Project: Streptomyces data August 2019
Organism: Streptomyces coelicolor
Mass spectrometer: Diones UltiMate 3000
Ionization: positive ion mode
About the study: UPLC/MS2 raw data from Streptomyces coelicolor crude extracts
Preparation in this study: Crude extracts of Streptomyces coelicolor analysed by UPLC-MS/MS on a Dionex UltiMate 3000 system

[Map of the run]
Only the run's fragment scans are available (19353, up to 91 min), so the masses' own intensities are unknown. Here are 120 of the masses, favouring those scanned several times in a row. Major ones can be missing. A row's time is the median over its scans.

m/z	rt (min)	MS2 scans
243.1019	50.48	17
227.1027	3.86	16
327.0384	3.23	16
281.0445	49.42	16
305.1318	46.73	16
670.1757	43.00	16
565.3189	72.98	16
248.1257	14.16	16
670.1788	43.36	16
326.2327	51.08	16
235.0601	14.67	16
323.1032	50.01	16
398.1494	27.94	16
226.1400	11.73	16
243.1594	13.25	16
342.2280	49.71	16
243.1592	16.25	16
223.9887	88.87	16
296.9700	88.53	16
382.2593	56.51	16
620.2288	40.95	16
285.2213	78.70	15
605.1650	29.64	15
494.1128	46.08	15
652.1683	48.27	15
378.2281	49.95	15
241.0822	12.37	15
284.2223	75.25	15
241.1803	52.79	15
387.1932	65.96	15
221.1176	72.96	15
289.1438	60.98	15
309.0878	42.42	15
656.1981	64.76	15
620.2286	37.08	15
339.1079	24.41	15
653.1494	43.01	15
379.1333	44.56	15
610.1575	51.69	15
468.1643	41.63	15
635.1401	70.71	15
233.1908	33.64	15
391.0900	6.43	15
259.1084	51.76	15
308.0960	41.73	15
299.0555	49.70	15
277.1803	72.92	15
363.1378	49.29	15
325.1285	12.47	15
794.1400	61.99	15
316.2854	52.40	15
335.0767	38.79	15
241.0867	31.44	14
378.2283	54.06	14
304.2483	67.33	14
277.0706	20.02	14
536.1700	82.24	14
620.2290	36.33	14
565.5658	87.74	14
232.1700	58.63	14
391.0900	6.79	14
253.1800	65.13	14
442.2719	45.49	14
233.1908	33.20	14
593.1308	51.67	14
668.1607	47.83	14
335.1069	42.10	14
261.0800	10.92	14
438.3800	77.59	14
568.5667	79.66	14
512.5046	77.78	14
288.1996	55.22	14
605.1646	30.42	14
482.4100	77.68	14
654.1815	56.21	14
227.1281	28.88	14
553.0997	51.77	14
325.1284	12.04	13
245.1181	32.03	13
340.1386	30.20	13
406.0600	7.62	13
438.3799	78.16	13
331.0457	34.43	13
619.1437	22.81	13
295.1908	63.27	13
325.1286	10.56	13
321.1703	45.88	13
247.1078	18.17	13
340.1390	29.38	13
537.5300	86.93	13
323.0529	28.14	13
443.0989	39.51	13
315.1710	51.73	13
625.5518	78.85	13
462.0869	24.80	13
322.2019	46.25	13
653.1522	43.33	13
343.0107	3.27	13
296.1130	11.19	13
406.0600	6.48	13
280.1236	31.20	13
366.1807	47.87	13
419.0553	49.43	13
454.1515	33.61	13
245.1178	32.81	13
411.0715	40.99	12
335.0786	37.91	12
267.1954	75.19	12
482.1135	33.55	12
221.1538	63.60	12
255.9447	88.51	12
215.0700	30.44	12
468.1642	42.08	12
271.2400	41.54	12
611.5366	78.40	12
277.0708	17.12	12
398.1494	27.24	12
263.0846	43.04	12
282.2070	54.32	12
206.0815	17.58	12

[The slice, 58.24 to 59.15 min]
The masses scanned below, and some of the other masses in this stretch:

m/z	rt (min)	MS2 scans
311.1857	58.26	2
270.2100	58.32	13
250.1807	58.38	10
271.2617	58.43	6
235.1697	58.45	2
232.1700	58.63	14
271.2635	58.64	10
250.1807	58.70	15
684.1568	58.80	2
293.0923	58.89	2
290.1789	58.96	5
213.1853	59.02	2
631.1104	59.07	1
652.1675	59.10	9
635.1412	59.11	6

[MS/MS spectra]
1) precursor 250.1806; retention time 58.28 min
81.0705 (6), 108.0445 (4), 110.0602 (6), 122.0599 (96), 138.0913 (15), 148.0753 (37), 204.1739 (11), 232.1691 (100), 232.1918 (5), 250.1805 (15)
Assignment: Likely formula C15H23NO2 ([M+H]+, ion C15H24NO2+). (p = 0.94).
Fragment ions:
  m/z 81.0705 C6H9+
  m/z 110.0602 C6H8NO+
  m/z 122.0599 C7H8NO+
  m/z 138.0913 C8H12NO+
  m/z 148.0753 C9H10NO+
  m/z 204.1739 C14H22N+ loss of CH2O2
  m/z 232.1691 C15H22NO+ loss of H2O
  m/z 250.1805 C15H24NO2+ precursor

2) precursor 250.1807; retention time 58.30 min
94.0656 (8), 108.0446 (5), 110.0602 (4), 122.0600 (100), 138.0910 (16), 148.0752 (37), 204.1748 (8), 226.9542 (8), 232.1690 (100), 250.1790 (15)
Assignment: Likely formula C15H23NO2 ([M+H]+, ion C15H24NO2+). (p = 0.94).
Fragment ions:
  m/z 94.0656 C6H8N+
  m/z 108.0446 C6H6NO+
  m/z 110.0602 C6H8NO+
  m/z 122.0600 C7H8NO+
  m/z 138.0910 C8H12NO+
  m/z 148.0752 C9H10NO+
  m/z 204.1748 C14H22N+ loss of CH2O2
  m/z 232.1690 C15H22NO+ loss of H2O
  m/z 250.1790 C15H24NO2+ precursor

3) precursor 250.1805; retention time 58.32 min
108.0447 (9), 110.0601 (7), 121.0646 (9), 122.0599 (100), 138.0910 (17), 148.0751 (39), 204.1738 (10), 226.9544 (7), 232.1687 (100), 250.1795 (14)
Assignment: Likely formula C15H23NO2 ([M+H]+, ion C15H24NO2+). (p = 0.94).
Fragment ions:
  m/z 108.0447 C6H6NO+
  m/z 110.0601 C6H8NO+
  m/z 121.0646 C8H9O+
  m/z 122.0599 C7H8NO+
  m/z 138.0910 C8H12NO+
  m/z 148.0751 C9H10NO+
  m/z 204.1738 C14H22N+ loss of CH2O2
  m/z 232.1687 C15H22NO+ loss of H2O
  m/z 250.1795 C15H24NO2+ precursor

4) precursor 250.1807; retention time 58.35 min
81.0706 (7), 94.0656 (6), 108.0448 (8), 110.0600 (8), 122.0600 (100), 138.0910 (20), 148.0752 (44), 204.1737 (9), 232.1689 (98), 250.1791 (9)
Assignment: Likely formula C15H23NO2 ([M+H]+, ion C15H24NO2+). (p = 0.94).
Fragment ions:
  m/z 81.0706 C6H9+
  m/z 94.0656 C6H8N+
  m/z 108.0448 C6H6NO+
  m/z 110.0600 C6H8NO+
  m/z 122.0600 C7H8NO+
  m/z 138.0910 C8H12NO+
  m/z 148.0752 C9H10NO+
  m/z 204.1737 C14H22N+ loss of CH2O2
  m/z 232.1689 C15H22NO+ loss of H2O
  m/z 250.1791 C15H24NO2+ precursor

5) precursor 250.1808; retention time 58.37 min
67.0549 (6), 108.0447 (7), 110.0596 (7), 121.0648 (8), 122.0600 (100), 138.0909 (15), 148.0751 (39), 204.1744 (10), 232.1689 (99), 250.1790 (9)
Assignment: Likely formula C15H23NO2 ([M+H]+, ion C15H24NO2+). (p = 0.94).
Fragment ions:
  m/z 67.0549 C5H7+
  m/z 108.0447 C6H6NO+
  m/z 110.0596 C6H8NO+
  m/z 121.0648 C8H9O+
  m/z 122.0600 C7H8NO+
  m/z 138.0909 C8H12NO+
  m/z 148.0751 C9H10NO+
  m/z 204.1744 C14H22N+ loss of CH2O2
  m/z 232.1689 C15H22NO+ loss of H2O
  m/z 250.1790 C15H24NO2+ precursor

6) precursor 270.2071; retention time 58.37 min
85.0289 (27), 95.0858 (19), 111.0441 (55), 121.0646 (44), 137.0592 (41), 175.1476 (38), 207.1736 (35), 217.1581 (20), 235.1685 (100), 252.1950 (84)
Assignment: Composition C15H28NO3+; not identified further. (p = 1.00).
Fragment ions:
  m/z 85.0289 C4H5O2+
  m/z 95.0858 C7H11+
  m/z 111.0441 C6H7O2+
  m/z 121.0646 C8H9O+
  m/z 137.0592 C8H9O2+
  m/z 175.1476 C13H19+
  m/z 207.1736 C14H23O+ loss of CH5NO2
  m/z 217.1581 C15H21O+ loss of 2 H2O + NH3
  m/z 235.1685 C15H23O2+ loss of H2O + NH3
  m/z 252.1950 C15H26NO2+ loss of H2O

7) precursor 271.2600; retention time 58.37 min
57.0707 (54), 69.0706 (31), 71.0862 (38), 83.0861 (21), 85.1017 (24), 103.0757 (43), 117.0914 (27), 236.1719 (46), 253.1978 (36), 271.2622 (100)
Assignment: By mass alone: 71.0862 C5H11+, 69.0706 C5H9+. No formula scored well. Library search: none.

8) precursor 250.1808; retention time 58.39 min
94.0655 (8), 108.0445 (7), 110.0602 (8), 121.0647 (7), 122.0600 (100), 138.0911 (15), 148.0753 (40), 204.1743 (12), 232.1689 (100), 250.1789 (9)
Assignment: Likely formula C15H23NO2 ([M+H]+, ion C15H24NO2+). (p = 0.94).
Fragment ions:
  m/z 94.0655 C6H8N+
  m/z 108.0445 C6H6NO+
  m/z 110.0602 C6H8NO+
  m/z 121.0647 C8H9O+
  m/z 122.0600 C7H8NO+
  m/z 138.0911 C8H12NO+
  m/z 148.0753 C9H10NO+
  m/z 204.1743 C14H22N+ loss of CH2O2
  m/z 232.1689 C15H22NO+ loss of H2O
  m/z 250.1789 C15H24NO2+ precursor

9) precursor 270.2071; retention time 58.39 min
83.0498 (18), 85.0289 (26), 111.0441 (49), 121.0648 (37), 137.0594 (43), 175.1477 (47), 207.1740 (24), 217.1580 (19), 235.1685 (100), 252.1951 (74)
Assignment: Composition C15H28NO3+; not identified further. (p = 1.00).
Fragment ions:
  m/z 83.0498 C5H7O+
  m/z 85.0289 C4H5O2+
  m/z 111.0441 C6H7O2+
  m/z 121.0648 C8H9O+
  m/z 137.0594 C8H9O2+
  m/z 175.1477 C13H19+
  m/z 207.1740 C14H23O+ loss of CH5NO2
  m/z 217.1580 C15H21O+ loss of 2 H2O + NH3
  m/z 235.1685 C15H23O2+ loss of H2O + NH3
  m/z 252.1951 C15H26NO2+ loss of H2O

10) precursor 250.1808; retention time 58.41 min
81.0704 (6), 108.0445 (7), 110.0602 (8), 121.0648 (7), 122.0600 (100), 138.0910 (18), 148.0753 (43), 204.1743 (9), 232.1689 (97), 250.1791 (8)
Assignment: Likely formula C15H23NO2 ([M+H]+, ion C15H24NO2+). (p = 0.94).
Fragment ions:
  m/z 81.0704 C6H9+
  m/z 108.0445 C6H6NO+
  m/z 110.0602 C6H8NO+
  m/z 121.0648 C8H9O+
  m/z 122.0600 C7H8NO+
  m/z 138.0910 C8H12NO+
  m/z 148.0753 C9H10NO+
  m/z 204.1743 C14H22N+ loss of CH2O2
  m/z 232.1689 C15H22NO+ loss of H2O
  m/z 250.1791 C15H24NO2+ precursor

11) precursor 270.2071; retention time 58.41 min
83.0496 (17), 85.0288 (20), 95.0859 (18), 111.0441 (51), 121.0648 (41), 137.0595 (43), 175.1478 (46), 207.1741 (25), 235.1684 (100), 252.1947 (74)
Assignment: Composition C15H28NO3+; not identified further. (p = 1.00).
Fragment ions:
  m/z 83.0496 C5H7O+
  m/z 85.0288 C4H5O2+
  m/z 95.0859 C7H11+
  m/z 111.0441 C6H7O2+
  m/z 121.0648 C8H9O+
  m/z 137.0595 C8H9O2+
  m/z 175.1478 C13H19+
  m/z 207.1741 C14H23O+ loss of CH5NO2
  m/z 235.1684 C15H23O2+ loss of H2O + NH3
  m/z 252.1947 C15H26NO2+ loss of H2O

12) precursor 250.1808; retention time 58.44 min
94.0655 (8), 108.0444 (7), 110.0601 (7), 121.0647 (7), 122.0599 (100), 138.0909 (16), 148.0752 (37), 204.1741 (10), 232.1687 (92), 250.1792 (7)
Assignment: Likely formula C15H23NO2 ([M+H]+, ion C15H24NO2+). (p = 0.94).
Fragment ions:
  m/z 94.0655 C6H8N+
  m/z 108.0444 C6H6NO+
  m/z 110.0601 C6H8NO+
  m/z 121.0647 C8H9O+
  m/z 122.0599 C7H8NO+
  m/z 138.0909 C8H12NO+
  m/z 148.0752 C9H10NO+
  m/z 204.1741 C14H22N+ loss of CH2O2
  m/z 232.1687 C15H22NO+ loss of H2O
  m/z 250.1792 C15H24NO2+ precursor

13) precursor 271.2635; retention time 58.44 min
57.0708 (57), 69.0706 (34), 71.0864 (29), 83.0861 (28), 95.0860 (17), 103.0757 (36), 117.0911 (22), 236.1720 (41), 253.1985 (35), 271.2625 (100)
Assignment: Likely formula C17H34O2 ([M+H]+, ion C17H35O2+). (p = 0.93). Likely class: Fatty Acyls.
Chance of each structure for C17H34O2 [M+H]+:
  Methyl hexadecanoate, CCCCCCCCCCCCCCCC(=O)OC (0.36)
  not listed (0.64)
Fragment ions:
  m/z 57.0708 C4H9+
  m/z 69.0706 C5H9+
  m/z 71.0864 C5H11+
  m/z 83.0861 C6H11+
  m/z 95.0860 C7H11+
  m/z 103.0757 C5H11O2+
  m/z 117.0911 C6H13O2+
  m/z 271.2625 C17H35O2+ precursor

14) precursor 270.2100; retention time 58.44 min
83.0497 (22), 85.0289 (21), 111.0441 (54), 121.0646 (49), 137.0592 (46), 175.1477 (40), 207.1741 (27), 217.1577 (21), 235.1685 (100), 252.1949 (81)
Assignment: No formula scored well. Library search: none.

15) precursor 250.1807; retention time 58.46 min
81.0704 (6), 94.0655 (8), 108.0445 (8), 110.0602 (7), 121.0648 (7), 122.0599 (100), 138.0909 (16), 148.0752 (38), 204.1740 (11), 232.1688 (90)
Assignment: Likely formula C15H23NO2 ([M+H]+, ion C15H24NO2+). (p = 0.94).
Fragment ions:
  m/z 81.0704 C6H9+
  m/z 94.0655 C6H8N+
  m/z 108.0445 C6H6NO+
  m/z 110.0602 C6H8NO+
  m/z 121.0648 C8H9O+
  m/z 122.0599 C7H8NO+
  m/z 138.0909 C8H12NO+
  m/z 148.0752 C9H10NO+
  m/z 204.1740 C14H22N+ loss of CH2O2
  m/z 232.1688 C15H22NO+ loss of H2O

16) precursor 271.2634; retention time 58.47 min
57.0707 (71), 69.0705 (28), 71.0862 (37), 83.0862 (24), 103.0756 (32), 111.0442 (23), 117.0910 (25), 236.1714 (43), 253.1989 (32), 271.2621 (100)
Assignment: Likely formula C17H34O2 ([M+H]+, ion C17H35O2+). (p = 0.93). Likely class: Fatty Acyls.
Chance of each structure for C17H34O2 [M+H]+:
  Methyl hexadecanoate, CCCCCCCCCCCCCCCC(=O)OC (0.36)
  not listed (0.64)
Fragment ions:
  m/z 57.0707 C4H9+
  m/z 69.0705 C5H9+
  m/z 71.0862 C5H11+
  m/z 83.0862 C6H11+
  m/z 103.0756 C5H11O2+
  m/z 117.0910 C6H13O2+
  m/z 271.2621 C17H35O2+ precursor

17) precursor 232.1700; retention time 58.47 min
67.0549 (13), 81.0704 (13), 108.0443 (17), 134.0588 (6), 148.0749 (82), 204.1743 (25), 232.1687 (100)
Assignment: Composition C15H22NO+; not identified further. (p = 1.00).
Fragment ions:
  m/z 67.0549 C5H7+
  m/z 81.0704 C6H9+
  m/z 108.0443 C6H6NO+
  m/z 148.0749 C9H10NO+ loss of C6H12
  m/z 204.1743 C14H22N+ loss of CO
  m/z 232.1687 C15H22NO+ precursor

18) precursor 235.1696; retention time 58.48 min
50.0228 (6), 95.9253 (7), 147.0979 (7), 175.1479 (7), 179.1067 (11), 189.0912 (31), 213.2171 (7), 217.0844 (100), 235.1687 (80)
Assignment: Ion formula probably C15H23O2+. Much of the strong signal is not assigned to this ion.

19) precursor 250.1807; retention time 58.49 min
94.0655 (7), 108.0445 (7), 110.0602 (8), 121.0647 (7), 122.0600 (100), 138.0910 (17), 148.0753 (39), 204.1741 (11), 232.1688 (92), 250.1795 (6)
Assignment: Likely formula C15H23NO2 ([M+H]+, ion C15H24NO2+). (p = 0.94).
Fragment ions:
  m/z 94.0655 C6H8N+
  m/z 108.0445 C6H6NO+
  m/z 110.0602 C6H8NO+
  m/z 121.0647 C8H9O+
  m/z 122.0600 C7H8NO+
  m/z 138.0910 C8H12NO+
  m/z 148.0753 C9H10NO+
  m/z 204.1741 C14H22N+ loss of CH2O2
  m/z 232.1688 C15H22NO+ loss of H2O
  m/z 250.1795 C15H24NO2+ precursor

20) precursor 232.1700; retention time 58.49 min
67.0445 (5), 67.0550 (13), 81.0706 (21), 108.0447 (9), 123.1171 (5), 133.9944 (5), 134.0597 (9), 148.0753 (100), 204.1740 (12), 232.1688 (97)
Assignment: Composition C15H22NO+; not identified further. (p = 1.00).
Fragment ions:
  m/z 67.0550 C5H7+
  m/z 81.0706 C6H9+
  m/z 108.0447 C6H6NO+
  m/z 123.1171 C9H15+
  m/z 134.0597 C8H8NO+ loss of C7H14
  m/z 148.0753 C9H10NO+ loss of C6H12
  m/z 204.1740 C14H22N+ loss of CO
  m/z 232.1688 C15H22NO+ precursor

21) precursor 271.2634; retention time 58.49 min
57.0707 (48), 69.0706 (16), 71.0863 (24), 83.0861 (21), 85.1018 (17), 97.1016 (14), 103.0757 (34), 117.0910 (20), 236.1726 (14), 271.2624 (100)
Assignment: Likely formula C17H34O2 ([M+H]+, ion C17H35O2+). (p = 0.95). Likely class: Fatty Acyls.
Chance of each structure for C17H34O2 [M+H]+:
  Methyl hexadecanoate, CCCCCCCCCCCCCCCC(=O)OC (0.37)
  not listed (0.63)
Fragment ions:
  m/z 57.0707 C4H9+
  m/z 69.0706 C5H9+
  m/z 71.0863 C5H11+
  m/z 83.0861 C6H11+
  m/z 85.1018 C6H13+
  m/z 97.1016 C7H13+
  m/z 103.0757 C5H11O2+
  m/z 117.0910 C6H13O2+
  m/z 271.2624 C17H35O2+ precursor

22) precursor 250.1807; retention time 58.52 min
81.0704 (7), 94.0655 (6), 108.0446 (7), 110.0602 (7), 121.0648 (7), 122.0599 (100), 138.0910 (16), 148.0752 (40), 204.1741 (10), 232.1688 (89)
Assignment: Likely formula C15H23NO2 ([M+H]+, ion C15H24NO2+). (p = 0.94).
Fragment ions:
  m/z 81.0704 C6H9+
  m/z 94.0655 C6H8N+
  m/z 108.0446 C6H6NO+
  m/z 110.0602 C6H8NO+
  m/z 121.0648 C8H9O+
  m/z 122.0599 C7H8NO+
  m/z 138.0910 C8H12NO+
  m/z 148.0752 C9H10NO+
  m/z 204.1741 C14H22N+ loss of CH2O2
  m/z 232.1688 C15H22NO+ loss of H2O

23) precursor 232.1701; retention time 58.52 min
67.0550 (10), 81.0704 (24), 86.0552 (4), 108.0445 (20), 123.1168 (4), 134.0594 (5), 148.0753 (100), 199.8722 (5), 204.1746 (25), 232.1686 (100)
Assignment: Composition C15H22NO+; not identified further. (p = 1.00).
Fragment ions:
  m/z 67.0550 C5H7+
  m/z 81.0704 C6H9+
  m/z 108.0445 C6H6NO+
  m/z 123.1168 C9H15+
  m/z 134.0594 C8H8NO+ loss of C7H14
  m/z 148.0753 C9H10NO+ loss of C6H12
  m/z 204.1746 C14H22N+ loss of CO
  m/z 232.1686 C15H22NO+ precursor

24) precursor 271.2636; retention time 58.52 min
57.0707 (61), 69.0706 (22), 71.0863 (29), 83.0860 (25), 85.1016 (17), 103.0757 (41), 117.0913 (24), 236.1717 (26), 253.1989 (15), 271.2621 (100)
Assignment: Likely formula C17H34O2 ([M+H]+, ion C17H35O2+). (p = 0.95). Likely class: Fatty Acyls.
Chance of each structure for C17H34O2 [M+H]+:
  Methyl hexadecanoate, CCCCCCCCCCCCCCCC(=O)OC (0.37)
  not listed (0.63)
Fragment ions:
  m/z 57.0707 C4H9+
  m/z 69.0706 C5H9+
  m/z 71.0863 C5H11+
  m/z 83.0860 C6H11+
  m/z 85.1016 C6H13+
  m/z 103.0757 C5H11O2+
  m/z 117.0913 C6H13O2+
  m/z 271.2621 C17H35O2+ precursor

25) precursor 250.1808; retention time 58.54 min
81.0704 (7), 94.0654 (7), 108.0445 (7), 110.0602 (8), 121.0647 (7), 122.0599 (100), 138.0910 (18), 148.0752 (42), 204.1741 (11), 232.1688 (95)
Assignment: Likely formula C15H23NO2 ([M+H]+, ion C15H24NO2+). (p = 0.94).
Fragment ions:
  m/z 81.0704 C6H9+
  m/z 94.0654 C6H8N+
  m/z 108.0445 C6H6NO+
  m/z 110.0602 C6H8NO+
  m/z 121.0647 C8H9O+
  m/z 122.0599 C7H8NO+
  m/z 138.0910 C8H12NO+
  m/z 148.0752 C9H10NO+
  m/z 204.1741 C14H22N+ loss of CH2O2
  m/z 232.1688 C15H22NO+ loss of H2O

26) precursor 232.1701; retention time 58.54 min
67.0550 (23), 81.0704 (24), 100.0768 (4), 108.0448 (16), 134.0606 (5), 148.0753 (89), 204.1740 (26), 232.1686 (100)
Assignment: Composition C15H22NO+; not identified further. (p = 1.00).
Fragment ions:
  m/z 67.0550 C5H7+
  m/z 81.0704 C6H9+
  m/z 108.0448 C6H6NO+
  m/z 134.0606 C8H8NO+ loss of C7H14
  m/z 148.0753 C9H10NO+ loss of C6H12
  m/z 204.1740 C14H22N+ loss of CO
  m/z 232.1686 C15H22NO+ precursor

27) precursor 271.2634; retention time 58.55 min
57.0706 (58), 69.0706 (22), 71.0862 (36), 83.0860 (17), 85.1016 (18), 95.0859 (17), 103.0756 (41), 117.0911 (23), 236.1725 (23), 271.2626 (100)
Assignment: Likely formula C17H34O2 ([M+H]+, ion C17H35O2+). (p = 0.94). Likely class: Fatty Acyls.
Chance of each structure for C17H34O2 [M+H]+:
  Methyl hexadecanoate, CCCCCCCCCCCCCCCC(=O)OC (0.37)
  not listed (0.63)
Fragment ions:
  m/z 57.0706 C4H9+
  m/z 69.0706 C5H9+
  m/z 71.0862 C5H11+
  m/z 83.0860 C6H11+
  m/z 85.1016 C6H13+
  m/z 95.0859 C7H11+
  m/z 103.0756 C5H11O2+
  m/z 117.0911 C6H13O2+
  m/z 271.2626 C17H35O2+ precursor

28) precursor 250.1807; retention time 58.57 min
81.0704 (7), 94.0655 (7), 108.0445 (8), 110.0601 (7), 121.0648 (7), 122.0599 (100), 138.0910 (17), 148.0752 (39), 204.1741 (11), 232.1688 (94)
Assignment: Likely formula C15H23NO2 ([M+H]+, ion C15H24NO2+). (p = 0.94).
Fragment ions:
  m/z 81.0704 C6H9+
  m/z 94.0655 C6H8N+
  m/z 108.0445 C6H6NO+
  m/z 110.0601 C6H8NO+
  m/z 121.0648 C8H9O+
  m/z 122.0599 C7H8NO+
  m/z 138.0910 C8H12NO+
  m/z 148.0752 C9H10NO+
  m/z 204.1741 C14H22N+ loss of CH2O2
  m/z 232.1688 C15H22NO+ loss of H2O

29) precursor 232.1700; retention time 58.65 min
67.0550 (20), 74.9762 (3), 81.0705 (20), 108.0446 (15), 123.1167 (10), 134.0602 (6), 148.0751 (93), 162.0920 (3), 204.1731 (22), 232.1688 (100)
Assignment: Composition C15H22NO+; not identified further. (p = 1.00).
Fragment ions:
  m/z 67.0550 C5H7+
  m/z 81.0705 C6H9+
  m/z 108.0446 C6H6NO+
  m/z 123.1167 C9H15+
  m/z 134.0602 C8H8NO+ loss of C7H14
  m/z 148.0751 C9H10NO+ loss of C6H12
  m/z 232.1688 C15H22NO+ precursor

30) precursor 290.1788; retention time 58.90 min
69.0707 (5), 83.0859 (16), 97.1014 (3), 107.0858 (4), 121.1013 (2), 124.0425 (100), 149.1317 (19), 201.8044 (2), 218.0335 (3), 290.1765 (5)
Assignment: Composition C14H28NO3S+; not identified further. (p = 0.99).
Fragment ions:
  m/z 69.0707 C5H9+
  m/z 83.0859 C6H11+
  m/z 107.0858 C8H11+
  m/z 124.0425 C3H10NO2S+
  m/z 149.1317 C11H17+
  m/z 290.1765 C14H28NO3S+ precursor

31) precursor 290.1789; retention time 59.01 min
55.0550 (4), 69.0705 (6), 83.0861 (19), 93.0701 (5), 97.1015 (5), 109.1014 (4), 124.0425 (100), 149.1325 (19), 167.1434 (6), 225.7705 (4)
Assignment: Level 3: related to FA 11:1 amide of taurine, with +CH2 -O (-1.9793 Da). So [M+H]+ of C14H27NO3S. The scaffold is a hypothesis.
Fragment ions:
  m/z 55.0550 C4H7+
  m/z 69.0705 C5H9+
  m/z 83.0861 C6H11+
  m/z 93.0701 C7H9+
  m/z 97.1015 C7H13+
  m/z 109.1014 C8H13+
  m/z 124.0425 C3H10NO2S+
  m/z 149.1325 C11H17+
  m/z 167.1434 C11H19O+

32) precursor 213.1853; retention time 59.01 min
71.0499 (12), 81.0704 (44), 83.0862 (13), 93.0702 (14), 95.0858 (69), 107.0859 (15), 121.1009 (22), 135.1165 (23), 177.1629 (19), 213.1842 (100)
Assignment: Likely formula C13H24O2 ([M+H]+, ion C13H25O2+). (p = 0.91).
Fragment ions:
  m/z 71.0499 C4H7O+
  m/z 81.0704 C6H9+
  m/z 83.0862 C6H11+
  m/z 93.0702 C7H9+
  m/z 95.0858 C7H11+
  m/z 107.0859 C8H11+
  m/z 135.1165 C10H15+
  m/z 177.1629 C13H21+ loss of 2 H2O
  m/z 213.1842 C13H25O2+ precursor

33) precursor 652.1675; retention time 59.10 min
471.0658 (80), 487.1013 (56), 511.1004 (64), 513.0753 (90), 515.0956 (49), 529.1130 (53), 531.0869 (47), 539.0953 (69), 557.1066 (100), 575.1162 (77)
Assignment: Composition C32H30NO14+; not identified further. (p = 0.99).
Fragment ions:
  m/z 471.0658 C18H17NO14+•
  m/z 487.1013 C27H19O9+
  m/z 511.1004 C29H19O9+
  m/z 515.0956 C28H19O10+
  m/z 529.1130 C29H21O10+
  m/z 539.0953 C30H19O10+
  m/z 557.1066 C30H21O11+
  m/z 575.1162 C30H23O12+ loss of C2H7NO2

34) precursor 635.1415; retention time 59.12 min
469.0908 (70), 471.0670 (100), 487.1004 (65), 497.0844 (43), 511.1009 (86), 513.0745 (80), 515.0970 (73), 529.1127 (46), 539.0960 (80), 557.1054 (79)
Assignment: Likely formula C32H26O14 ([M+H]+, ion C32H27O14+). (p = 0.99).
Chance of each structure for C32H26O14 [M+H]+:
  Actinorhodin, CC1OC(CC(=O)O)Cc2c(O)c3c(c(O)c21)C(=O)C(C1=CC(=O)c2c(O)c4c(c(O)c2C1=O)C(C)OC(CC(=O)O)C4)=CC3=O (0.26)
  CC1OC(CC(=O)O)Cc2c1c(O)c1c(O)cc(-c3cc(=O)c4c(=O)c5c(c(=O)c=4c3=O)CC(CC(=O)O)OC5C)c(O)c1c2O (0.04)
  not listed (0.70)
Fragment ions:
  m/z 469.0908 C27H17O8+
  m/z 487.1004 C27H19O9+
  m/z 497.0844 C28H17O9+
  m/z 511.1009 C29H19O9+
  m/z 515.0970 C28H19O10+
  m/z 529.1127 C29H21O10+
  m/z 539.0960 C30H19O10+
  m/z 557.1054 C30H21O11+ loss of C2H6O3

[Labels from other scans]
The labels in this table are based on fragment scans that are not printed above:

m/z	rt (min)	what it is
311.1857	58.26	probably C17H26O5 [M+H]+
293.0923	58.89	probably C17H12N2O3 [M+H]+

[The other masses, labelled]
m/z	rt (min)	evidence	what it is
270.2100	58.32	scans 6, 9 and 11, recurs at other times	C15H28NO3+ (perhaps background, or a peak's tail)
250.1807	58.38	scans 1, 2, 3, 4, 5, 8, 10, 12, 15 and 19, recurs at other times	probably C15H23NO2 [M+H]+ (perhaps background, or a peak's tail)
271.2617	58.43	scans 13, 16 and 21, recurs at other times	probably C17H34O2 [M+H]+ (perhaps background, or a peak's tail)
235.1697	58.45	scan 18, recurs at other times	tentatively C15H23O2+ (the spectrum may be mixed) (perhaps background, or a peak's tail)
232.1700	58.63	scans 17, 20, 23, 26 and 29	C15H22NO+
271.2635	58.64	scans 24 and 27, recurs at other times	probably C17H34O2 [M+H]+ (perhaps background, or a peak's tail)
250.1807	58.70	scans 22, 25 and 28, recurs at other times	probably C15H23NO2 [M+H]+ (perhaps background, or a peak's tail)
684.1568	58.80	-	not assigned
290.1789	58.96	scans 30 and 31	probably C14H27NO3S [M+H]+
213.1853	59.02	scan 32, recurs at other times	probably C13H24O2 [M+H]+ (perhaps background, or a peak's tail)
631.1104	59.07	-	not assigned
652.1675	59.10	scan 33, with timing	probably [M+NH4]+ of the molecule that gives 635.1412 (C32H26O14)
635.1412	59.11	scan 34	probably C32H26O14 [M+H]+

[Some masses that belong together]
- At 59.11 min, 2 masses probably come from one molecule, C32H26O14: 635.1412 [M+H]+ and 652.1675 [M+NH4]+.